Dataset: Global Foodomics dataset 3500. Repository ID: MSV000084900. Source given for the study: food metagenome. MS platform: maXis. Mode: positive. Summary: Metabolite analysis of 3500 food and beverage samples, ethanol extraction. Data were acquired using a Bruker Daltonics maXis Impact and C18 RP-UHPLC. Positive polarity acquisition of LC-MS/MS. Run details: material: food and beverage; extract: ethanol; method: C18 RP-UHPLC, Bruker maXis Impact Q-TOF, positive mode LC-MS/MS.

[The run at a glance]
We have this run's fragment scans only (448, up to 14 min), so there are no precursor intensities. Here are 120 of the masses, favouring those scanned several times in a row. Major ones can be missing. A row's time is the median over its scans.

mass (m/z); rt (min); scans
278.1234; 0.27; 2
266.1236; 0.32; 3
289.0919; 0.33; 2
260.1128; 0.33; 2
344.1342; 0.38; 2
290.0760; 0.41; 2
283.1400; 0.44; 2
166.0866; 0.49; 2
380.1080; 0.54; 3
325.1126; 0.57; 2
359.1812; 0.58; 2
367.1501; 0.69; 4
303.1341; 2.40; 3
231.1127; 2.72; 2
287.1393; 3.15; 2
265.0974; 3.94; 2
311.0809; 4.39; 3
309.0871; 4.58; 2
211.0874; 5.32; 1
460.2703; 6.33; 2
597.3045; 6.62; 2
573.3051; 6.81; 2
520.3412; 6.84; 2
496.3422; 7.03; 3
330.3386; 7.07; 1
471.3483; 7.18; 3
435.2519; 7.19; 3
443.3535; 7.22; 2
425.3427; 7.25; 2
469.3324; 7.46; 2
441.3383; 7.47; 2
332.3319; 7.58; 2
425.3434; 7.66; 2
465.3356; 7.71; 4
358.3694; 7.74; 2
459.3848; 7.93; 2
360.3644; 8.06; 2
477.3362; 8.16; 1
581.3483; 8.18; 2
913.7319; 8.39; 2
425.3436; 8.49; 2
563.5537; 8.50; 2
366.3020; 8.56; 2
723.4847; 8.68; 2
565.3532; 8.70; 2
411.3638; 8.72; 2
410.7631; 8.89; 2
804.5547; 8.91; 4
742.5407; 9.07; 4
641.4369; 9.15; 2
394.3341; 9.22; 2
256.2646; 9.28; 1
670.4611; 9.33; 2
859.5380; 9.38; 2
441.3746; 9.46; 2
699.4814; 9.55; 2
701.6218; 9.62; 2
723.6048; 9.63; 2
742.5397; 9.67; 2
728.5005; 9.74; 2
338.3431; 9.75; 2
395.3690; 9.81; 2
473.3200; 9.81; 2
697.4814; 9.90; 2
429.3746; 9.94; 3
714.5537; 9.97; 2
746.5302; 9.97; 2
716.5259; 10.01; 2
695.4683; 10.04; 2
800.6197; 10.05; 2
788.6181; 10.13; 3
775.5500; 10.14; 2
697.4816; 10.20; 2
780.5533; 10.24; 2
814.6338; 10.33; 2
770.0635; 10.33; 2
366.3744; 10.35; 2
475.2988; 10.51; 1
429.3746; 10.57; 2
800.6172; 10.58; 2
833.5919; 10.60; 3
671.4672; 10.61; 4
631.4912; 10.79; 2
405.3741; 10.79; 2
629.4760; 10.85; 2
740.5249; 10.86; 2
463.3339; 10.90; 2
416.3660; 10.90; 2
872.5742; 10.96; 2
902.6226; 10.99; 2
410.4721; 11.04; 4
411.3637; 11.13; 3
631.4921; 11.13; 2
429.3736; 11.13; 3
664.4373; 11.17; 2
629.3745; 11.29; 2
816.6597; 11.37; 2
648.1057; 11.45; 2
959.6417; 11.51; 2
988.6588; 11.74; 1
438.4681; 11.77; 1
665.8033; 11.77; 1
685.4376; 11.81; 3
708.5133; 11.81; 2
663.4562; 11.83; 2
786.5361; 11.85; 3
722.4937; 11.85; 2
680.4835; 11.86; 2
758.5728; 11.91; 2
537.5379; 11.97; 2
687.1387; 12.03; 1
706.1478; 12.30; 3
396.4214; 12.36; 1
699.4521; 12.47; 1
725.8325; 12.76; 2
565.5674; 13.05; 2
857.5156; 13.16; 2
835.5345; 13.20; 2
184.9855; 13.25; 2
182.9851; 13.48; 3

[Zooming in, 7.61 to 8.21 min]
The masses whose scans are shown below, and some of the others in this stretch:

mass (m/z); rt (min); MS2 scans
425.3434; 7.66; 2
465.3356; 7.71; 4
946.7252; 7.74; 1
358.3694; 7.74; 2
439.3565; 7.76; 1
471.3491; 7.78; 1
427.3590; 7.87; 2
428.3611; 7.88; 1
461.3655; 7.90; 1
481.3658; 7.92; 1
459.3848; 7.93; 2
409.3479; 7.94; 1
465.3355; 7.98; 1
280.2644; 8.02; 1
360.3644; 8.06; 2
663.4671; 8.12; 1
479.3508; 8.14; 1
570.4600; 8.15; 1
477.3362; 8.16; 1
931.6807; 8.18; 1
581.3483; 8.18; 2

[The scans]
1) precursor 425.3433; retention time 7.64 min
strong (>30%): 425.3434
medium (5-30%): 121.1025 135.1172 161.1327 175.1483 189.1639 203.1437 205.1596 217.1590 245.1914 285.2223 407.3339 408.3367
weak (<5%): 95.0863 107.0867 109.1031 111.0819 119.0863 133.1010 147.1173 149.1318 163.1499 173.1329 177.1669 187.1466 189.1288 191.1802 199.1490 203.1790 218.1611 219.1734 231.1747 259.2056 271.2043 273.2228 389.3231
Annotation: Ion C29H45O2+, likely [M+H]+ of C29H44O2; structure open. (p = 0.84).
Peak formulas, by exact mass: 95.0863 C7H11+ | 107.0867 C8H11+ | 111.0819 C7H11O+ | 119.0863 C9H11+ | 121.1025 C9H13+ | 133.1010 C10H13+ | 135.1172 C10H15+ | 147.1173 C11H15+ | 161.1327 C12H17+ | 163.1499 C12H19+ | 173.1329 C13H17+ | 175.1483 C13H19+ | 189.1288 C13H17O+ | 189.1639 C14H21+ | 191.1802 C14H23+ | 199.1490 C15H19+ | 203.1437 C14H19O+ | 203.1790 C15H23+ | 205.1596 C14H21O+ | 217.1590 C15H21O+ | 231.1747 C16H23O+ | 245.1914 C17H25O+ | 259.2056 C18H27O+ | 273.2228 C19H29O+ | 285.2223 C20H29O+ | 389.3231 C29H41+ (2 H2O lost) | 407.3339 C29H43O+ (H2O lost) | 425.3434 C29H45O2+ (precursor)

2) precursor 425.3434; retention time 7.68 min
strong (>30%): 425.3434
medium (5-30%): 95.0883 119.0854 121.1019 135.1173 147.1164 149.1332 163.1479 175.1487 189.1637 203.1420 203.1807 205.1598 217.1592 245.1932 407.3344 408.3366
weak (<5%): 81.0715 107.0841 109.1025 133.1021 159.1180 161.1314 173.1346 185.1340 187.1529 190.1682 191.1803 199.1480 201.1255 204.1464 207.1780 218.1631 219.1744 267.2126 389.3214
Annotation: Ion C29H45O2+, likely [M+H]+ of C29H44O2; structure open. (p = 0.82).
Peak formulas, by exact mass: 109.1025 C8H13+ | 119.0854 C9H11+ | 121.1019 C9H13+ | 133.1021 C10H13+ | 135.1173 C10H15+ | 147.1164 C11H15+ | 149.1332 C11H17+ | 159.1180 C12H15+ | 163.1479 C12H19+ | 175.1487 C13H19+ | 185.1340 C14H17+ | 189.1637 C14H21+ | 191.1803 C14H23+ | 199.1480 C15H19+ | 203.1807 C15H23+ | 205.1598 C14H21O+ | 217.1592 C15H21O+ | 219.1744 C15H23O+ | 267.2126 C20H27+ | 389.3214 C29H41+ (2 H2O lost) | 407.3344 C29H43O+ (H2O lost) | 425.3434 C29H45O2+ (precursor)

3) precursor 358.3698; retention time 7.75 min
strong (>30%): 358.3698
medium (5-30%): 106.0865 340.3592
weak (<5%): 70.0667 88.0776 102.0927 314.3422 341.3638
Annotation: Ion formula C22H48NO2+; adduct and structure open. (p = 1.00).
Peak formulas, by exact mass: 314.3422 C20H44NO+ (C2H4O lost) | 340.3592 C22H46NO+ (H2O lost) | 358.3698 C22H48NO2+ (precursor)

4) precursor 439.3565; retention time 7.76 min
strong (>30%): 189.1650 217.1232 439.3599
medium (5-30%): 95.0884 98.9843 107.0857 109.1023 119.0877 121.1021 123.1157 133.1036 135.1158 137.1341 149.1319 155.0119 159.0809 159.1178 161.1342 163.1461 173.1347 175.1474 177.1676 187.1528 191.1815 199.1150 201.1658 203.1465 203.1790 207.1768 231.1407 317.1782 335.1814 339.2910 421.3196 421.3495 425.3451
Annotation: Ion formula C30H47O2+; adduct and structure open. (p = 0.94).
Peak formulas, by exact mass: 107.0857 C8H11+ | 109.1023 C8H13+ | 121.1021 C9H13+ | 137.1341 C10H17+ | 149.1319 C11H17+ | 159.0809 C11H11O+ | 159.1178 C12H15+ | 161.1342 C12H17+ | 189.1650 C14H21+ | 191.1815 C14H23+ | 201.1658 C15H21+ | 203.1790 C15H23+ | 207.1768 C14H23O+ | 217.1232 C14H17O2+ | 421.3495 C30H45O+ (H2O lost) | 425.3451 C29H45O2+ (CH2 lost) | 439.3599 C30H47O2+ (precursor)

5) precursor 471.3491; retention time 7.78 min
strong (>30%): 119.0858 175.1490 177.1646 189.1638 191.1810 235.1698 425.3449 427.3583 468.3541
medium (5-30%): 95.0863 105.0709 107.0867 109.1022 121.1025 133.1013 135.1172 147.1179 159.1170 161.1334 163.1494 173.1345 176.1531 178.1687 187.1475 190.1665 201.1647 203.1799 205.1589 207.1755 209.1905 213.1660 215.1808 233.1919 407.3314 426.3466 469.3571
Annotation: Ion C30H47O4+, likely [M+H]+ of C30H46O4; structure open. (p = 0.83).
Peak formulas, by exact mass: 95.0863 C7H11+ | 105.0709 C8H9+ | 107.0867 C8H11+ | 109.1022 C8H13+ | 119.0858 C9H11+ | 121.1025 C9H13+ | 133.1013 C10H13+ | 135.1172 C10H15+ | 147.1179 C11H15+ | 159.1170 C12H15+ | 161.1334 C12H17+ | 163.1494 C12H19+ | 173.1345 C13H17+ | 175.1490 C13H19+ | 177.1646 C13H21+ | 187.1475 C14H19+ | 189.1638 C14H21+ | 191.1810 C14H23+ | 201.1647 C15H21+ | 203.1799 C15H23+ | 205.1589 C14H21O+ | 207.1755 C14H23O+ | 209.1905 C14H25O+ | 213.1660 C16H21+ | 215.1808 C16H23+ | 233.1919 C16H25O+ | 235.1698 C15H23O2+ | 407.3314 C29H43O+ (CH2O2 + H2O lost) | 425.3449 C29H45O2+ (CH2O2 lost) | 427.3583 C29H47O2+ (CO2 lost)

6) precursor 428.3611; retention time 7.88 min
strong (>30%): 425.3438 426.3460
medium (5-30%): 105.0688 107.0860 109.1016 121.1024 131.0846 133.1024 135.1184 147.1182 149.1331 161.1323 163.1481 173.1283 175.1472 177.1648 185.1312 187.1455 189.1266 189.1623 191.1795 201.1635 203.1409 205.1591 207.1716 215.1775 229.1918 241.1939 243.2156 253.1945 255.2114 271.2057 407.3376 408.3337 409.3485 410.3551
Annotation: Ion formula probably C29H47O2+. The selected precursor is its M+1 isotope peak.

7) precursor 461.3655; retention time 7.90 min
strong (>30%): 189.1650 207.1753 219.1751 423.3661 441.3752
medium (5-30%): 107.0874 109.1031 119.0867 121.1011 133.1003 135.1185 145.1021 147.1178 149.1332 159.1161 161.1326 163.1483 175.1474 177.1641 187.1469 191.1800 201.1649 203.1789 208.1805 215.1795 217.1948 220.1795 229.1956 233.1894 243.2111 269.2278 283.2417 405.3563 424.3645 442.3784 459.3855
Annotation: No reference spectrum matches. No confident formula. Small ions: 163.1483 C12H19+, 149.1332 C11H17+, 147.1178 C11H15+, 145.1021 C11H13+, 135.1185 C10H15+, 121.1011 C9H13+, 119.0867 C9H11+.

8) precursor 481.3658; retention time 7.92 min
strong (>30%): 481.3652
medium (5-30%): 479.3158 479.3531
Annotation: Ion formula C30H50NaO3+; adduct and structure open. Another ion of the same compound would help confirm this.

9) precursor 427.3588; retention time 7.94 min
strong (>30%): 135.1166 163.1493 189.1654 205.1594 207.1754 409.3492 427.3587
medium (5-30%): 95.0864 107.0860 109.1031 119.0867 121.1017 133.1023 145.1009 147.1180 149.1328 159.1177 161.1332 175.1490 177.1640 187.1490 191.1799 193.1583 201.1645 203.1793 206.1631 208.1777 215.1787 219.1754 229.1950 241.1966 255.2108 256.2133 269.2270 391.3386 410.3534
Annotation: Ion formula C29H47O2+; adduct and structure open. (p = 1.00).
Peak formulas, by exact mass: 95.0864 C7H11+ | 107.0860 C8H11+ | 119.0867 C9H11+ | 121.1017 C9H13+ | 133.1023 C10H13+ | 135.1166 C10H15+ | 145.1009 C11H13+ | 147.1180 C11H15+ | 149.1328 C11H17+ | 159.1177 C12H15+ | 161.1332 C12H17+ | 163.1493 C12H19+ | 175.1490 C13H19+ | 177.1640 C13H21+ | 187.1490 C14H19+ | 189.1654 C14H21+ | 191.1799 C14H23+ | 193.1583 C13H21O+ | 201.1645 C15H21+ | 203.1793 C15H23+ | 205.1594 C14H21O+ | 207.1754 C14H23O+ | 215.1787 C16H23+ | 219.1754 C15H23O+ | 229.1950 C17H25+ | 241.1966 C18H25+ | 255.2108 C19H27+ | 269.2270 C20H29+ | 391.3386 C29H43+ (2 H2O lost) | 409.3492 C29H45O+ (H2O lost) | 427.3587 C29H47O2+ (precursor)

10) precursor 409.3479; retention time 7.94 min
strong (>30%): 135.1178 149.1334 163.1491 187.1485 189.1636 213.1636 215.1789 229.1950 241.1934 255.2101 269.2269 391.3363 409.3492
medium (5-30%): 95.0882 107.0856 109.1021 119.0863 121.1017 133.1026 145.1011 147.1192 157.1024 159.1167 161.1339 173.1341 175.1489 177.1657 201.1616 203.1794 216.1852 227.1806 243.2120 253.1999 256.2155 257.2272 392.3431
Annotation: Ion formula C29H45O+; adduct and structure open. (p = 0.90).
Peak formulas, by exact mass: 107.0856 C8H11+ | 109.1021 C8H13+ | 119.0863 C9H11+ | 121.1017 C9H13+ | 133.1026 C10H13+ | 135.1178 C10H15+ | 145.1011 C11H13+ | 149.1334 C11H17+ | 157.1024 C12H13+ | 159.1167 C12H15+ | 161.1339 C12H17+ | 163.1491 C12H19+ | 173.1341 C13H17+ | 175.1489 C13H19+ | 177.1657 C13H21+ | 187.1485 C14H19+ | 189.1636 C14H21+ | 203.1794 C15H23+ | 213.1636 C16H21+ | 215.1789 C16H23+ | 227.1806 C17H23+ | 229.1950 C17H25+ | 243.2120 C18H27+ | 255.2101 C19H27+ | 257.2272 C19H29+ | 269.2269 C20H29+ | 391.3363 C29H43+ (H2O lost) | 392.3431 C29H44+• | 409.3492 C29H45O+ (precursor)

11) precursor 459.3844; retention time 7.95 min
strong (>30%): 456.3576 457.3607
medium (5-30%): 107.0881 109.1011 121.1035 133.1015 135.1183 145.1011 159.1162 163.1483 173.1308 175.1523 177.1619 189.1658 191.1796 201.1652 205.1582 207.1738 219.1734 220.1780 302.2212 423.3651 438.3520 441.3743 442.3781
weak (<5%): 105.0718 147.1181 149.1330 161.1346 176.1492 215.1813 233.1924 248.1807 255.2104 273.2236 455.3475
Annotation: Ion C30H51O3+, likely [M+H]+ of C30H50O3; structure open.

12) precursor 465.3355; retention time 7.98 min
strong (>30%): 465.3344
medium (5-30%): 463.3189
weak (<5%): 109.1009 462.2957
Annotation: Ion formula probably C29H46NaO3+. Another ion of the same compound would help confirm this.

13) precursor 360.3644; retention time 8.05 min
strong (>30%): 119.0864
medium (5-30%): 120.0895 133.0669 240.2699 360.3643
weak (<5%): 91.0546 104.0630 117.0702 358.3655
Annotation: Tentatively (4-ethylphenyl)methyl-dimethyl-tetradecylazanium, CCCCCCCCCCCCCC[N+](C)(C)Cc1ccc(CC)cc1 or a related isomer (C25H46N, [M]+). (p = 0.61).
Peak formulas, by exact mass: 91.0546 C7H7+ | 119.0864 C9H11+ | 240.2699 C16H34N+ | 360.3643 C25H46N+ (precursor)

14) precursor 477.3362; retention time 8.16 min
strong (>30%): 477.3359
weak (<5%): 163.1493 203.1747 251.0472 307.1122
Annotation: Ion formula probably C30H46NaO3+. Another ion of the same compound would help confirm this.

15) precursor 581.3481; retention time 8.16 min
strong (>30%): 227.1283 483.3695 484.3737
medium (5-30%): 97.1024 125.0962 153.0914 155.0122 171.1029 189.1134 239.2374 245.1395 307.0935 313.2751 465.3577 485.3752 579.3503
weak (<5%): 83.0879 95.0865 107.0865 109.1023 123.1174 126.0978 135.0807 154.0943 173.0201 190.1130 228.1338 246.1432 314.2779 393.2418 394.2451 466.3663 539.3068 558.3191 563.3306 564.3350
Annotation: Tentatively the lipid PA 25:1;O2 (C28H53O10P, [M+H]+). (p = 0.97).
Peak formulas, by exact mass: 97.1024 C7H13+ | 125.0962 C8H13O+ | 153.0914 C9H13O2+ | 171.1029 C9H15O3+ | 189.1134 C9H17O4+ | 227.1283 C12H19O4+ | 239.2374 C16H31O+ | 245.1395 C12H21O5+ | 307.0935 C12H20O7P+ | 313.2751 C19H37O3+ | 393.2418 C19H38O6P+ | 483.3695 C28H51O6+ (H3PO4 lost)

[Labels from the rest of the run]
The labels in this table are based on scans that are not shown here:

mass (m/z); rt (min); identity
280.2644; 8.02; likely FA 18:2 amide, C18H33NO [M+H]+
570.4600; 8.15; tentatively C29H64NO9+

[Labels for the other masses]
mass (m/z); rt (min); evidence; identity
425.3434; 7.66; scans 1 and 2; probably C29H44O2 [M+H]+
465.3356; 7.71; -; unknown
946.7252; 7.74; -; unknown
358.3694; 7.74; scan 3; C22H48NO2+
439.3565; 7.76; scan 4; C30H47O2+
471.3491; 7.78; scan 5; probably C30H46O4 [M+H]+
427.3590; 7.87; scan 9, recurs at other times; C29H47O2+ (perhaps background, or a peak's tail)
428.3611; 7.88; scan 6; perhaps an isotope peak of C29H47O2+
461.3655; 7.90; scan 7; unknown
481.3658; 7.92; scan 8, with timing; probably [M+Na]+ of the molecule that gives 459.3848 (C30H50O3)
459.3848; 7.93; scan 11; probably C30H50O3 [M+H]+
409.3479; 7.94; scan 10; C29H45O+
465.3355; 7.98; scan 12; tentatively C29H46NaO3+
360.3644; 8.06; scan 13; tentatively (4-ethylphenyl)methyl-dimethyl-tetradecylazanium or an isomer, C25H46N [M]+, usually a lab contaminant
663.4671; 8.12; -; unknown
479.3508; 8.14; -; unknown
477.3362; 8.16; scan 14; tentatively C30H46NaO3+
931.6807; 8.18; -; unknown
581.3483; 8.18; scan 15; tentatively PA 25:1;O2, C28H53O10P [M+H]+

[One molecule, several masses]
- At 7.93 min, 2 masses probably come from one molecule, C30H50O3: 459.3848 [M+H]+ and 481.3658 [M+Na]+.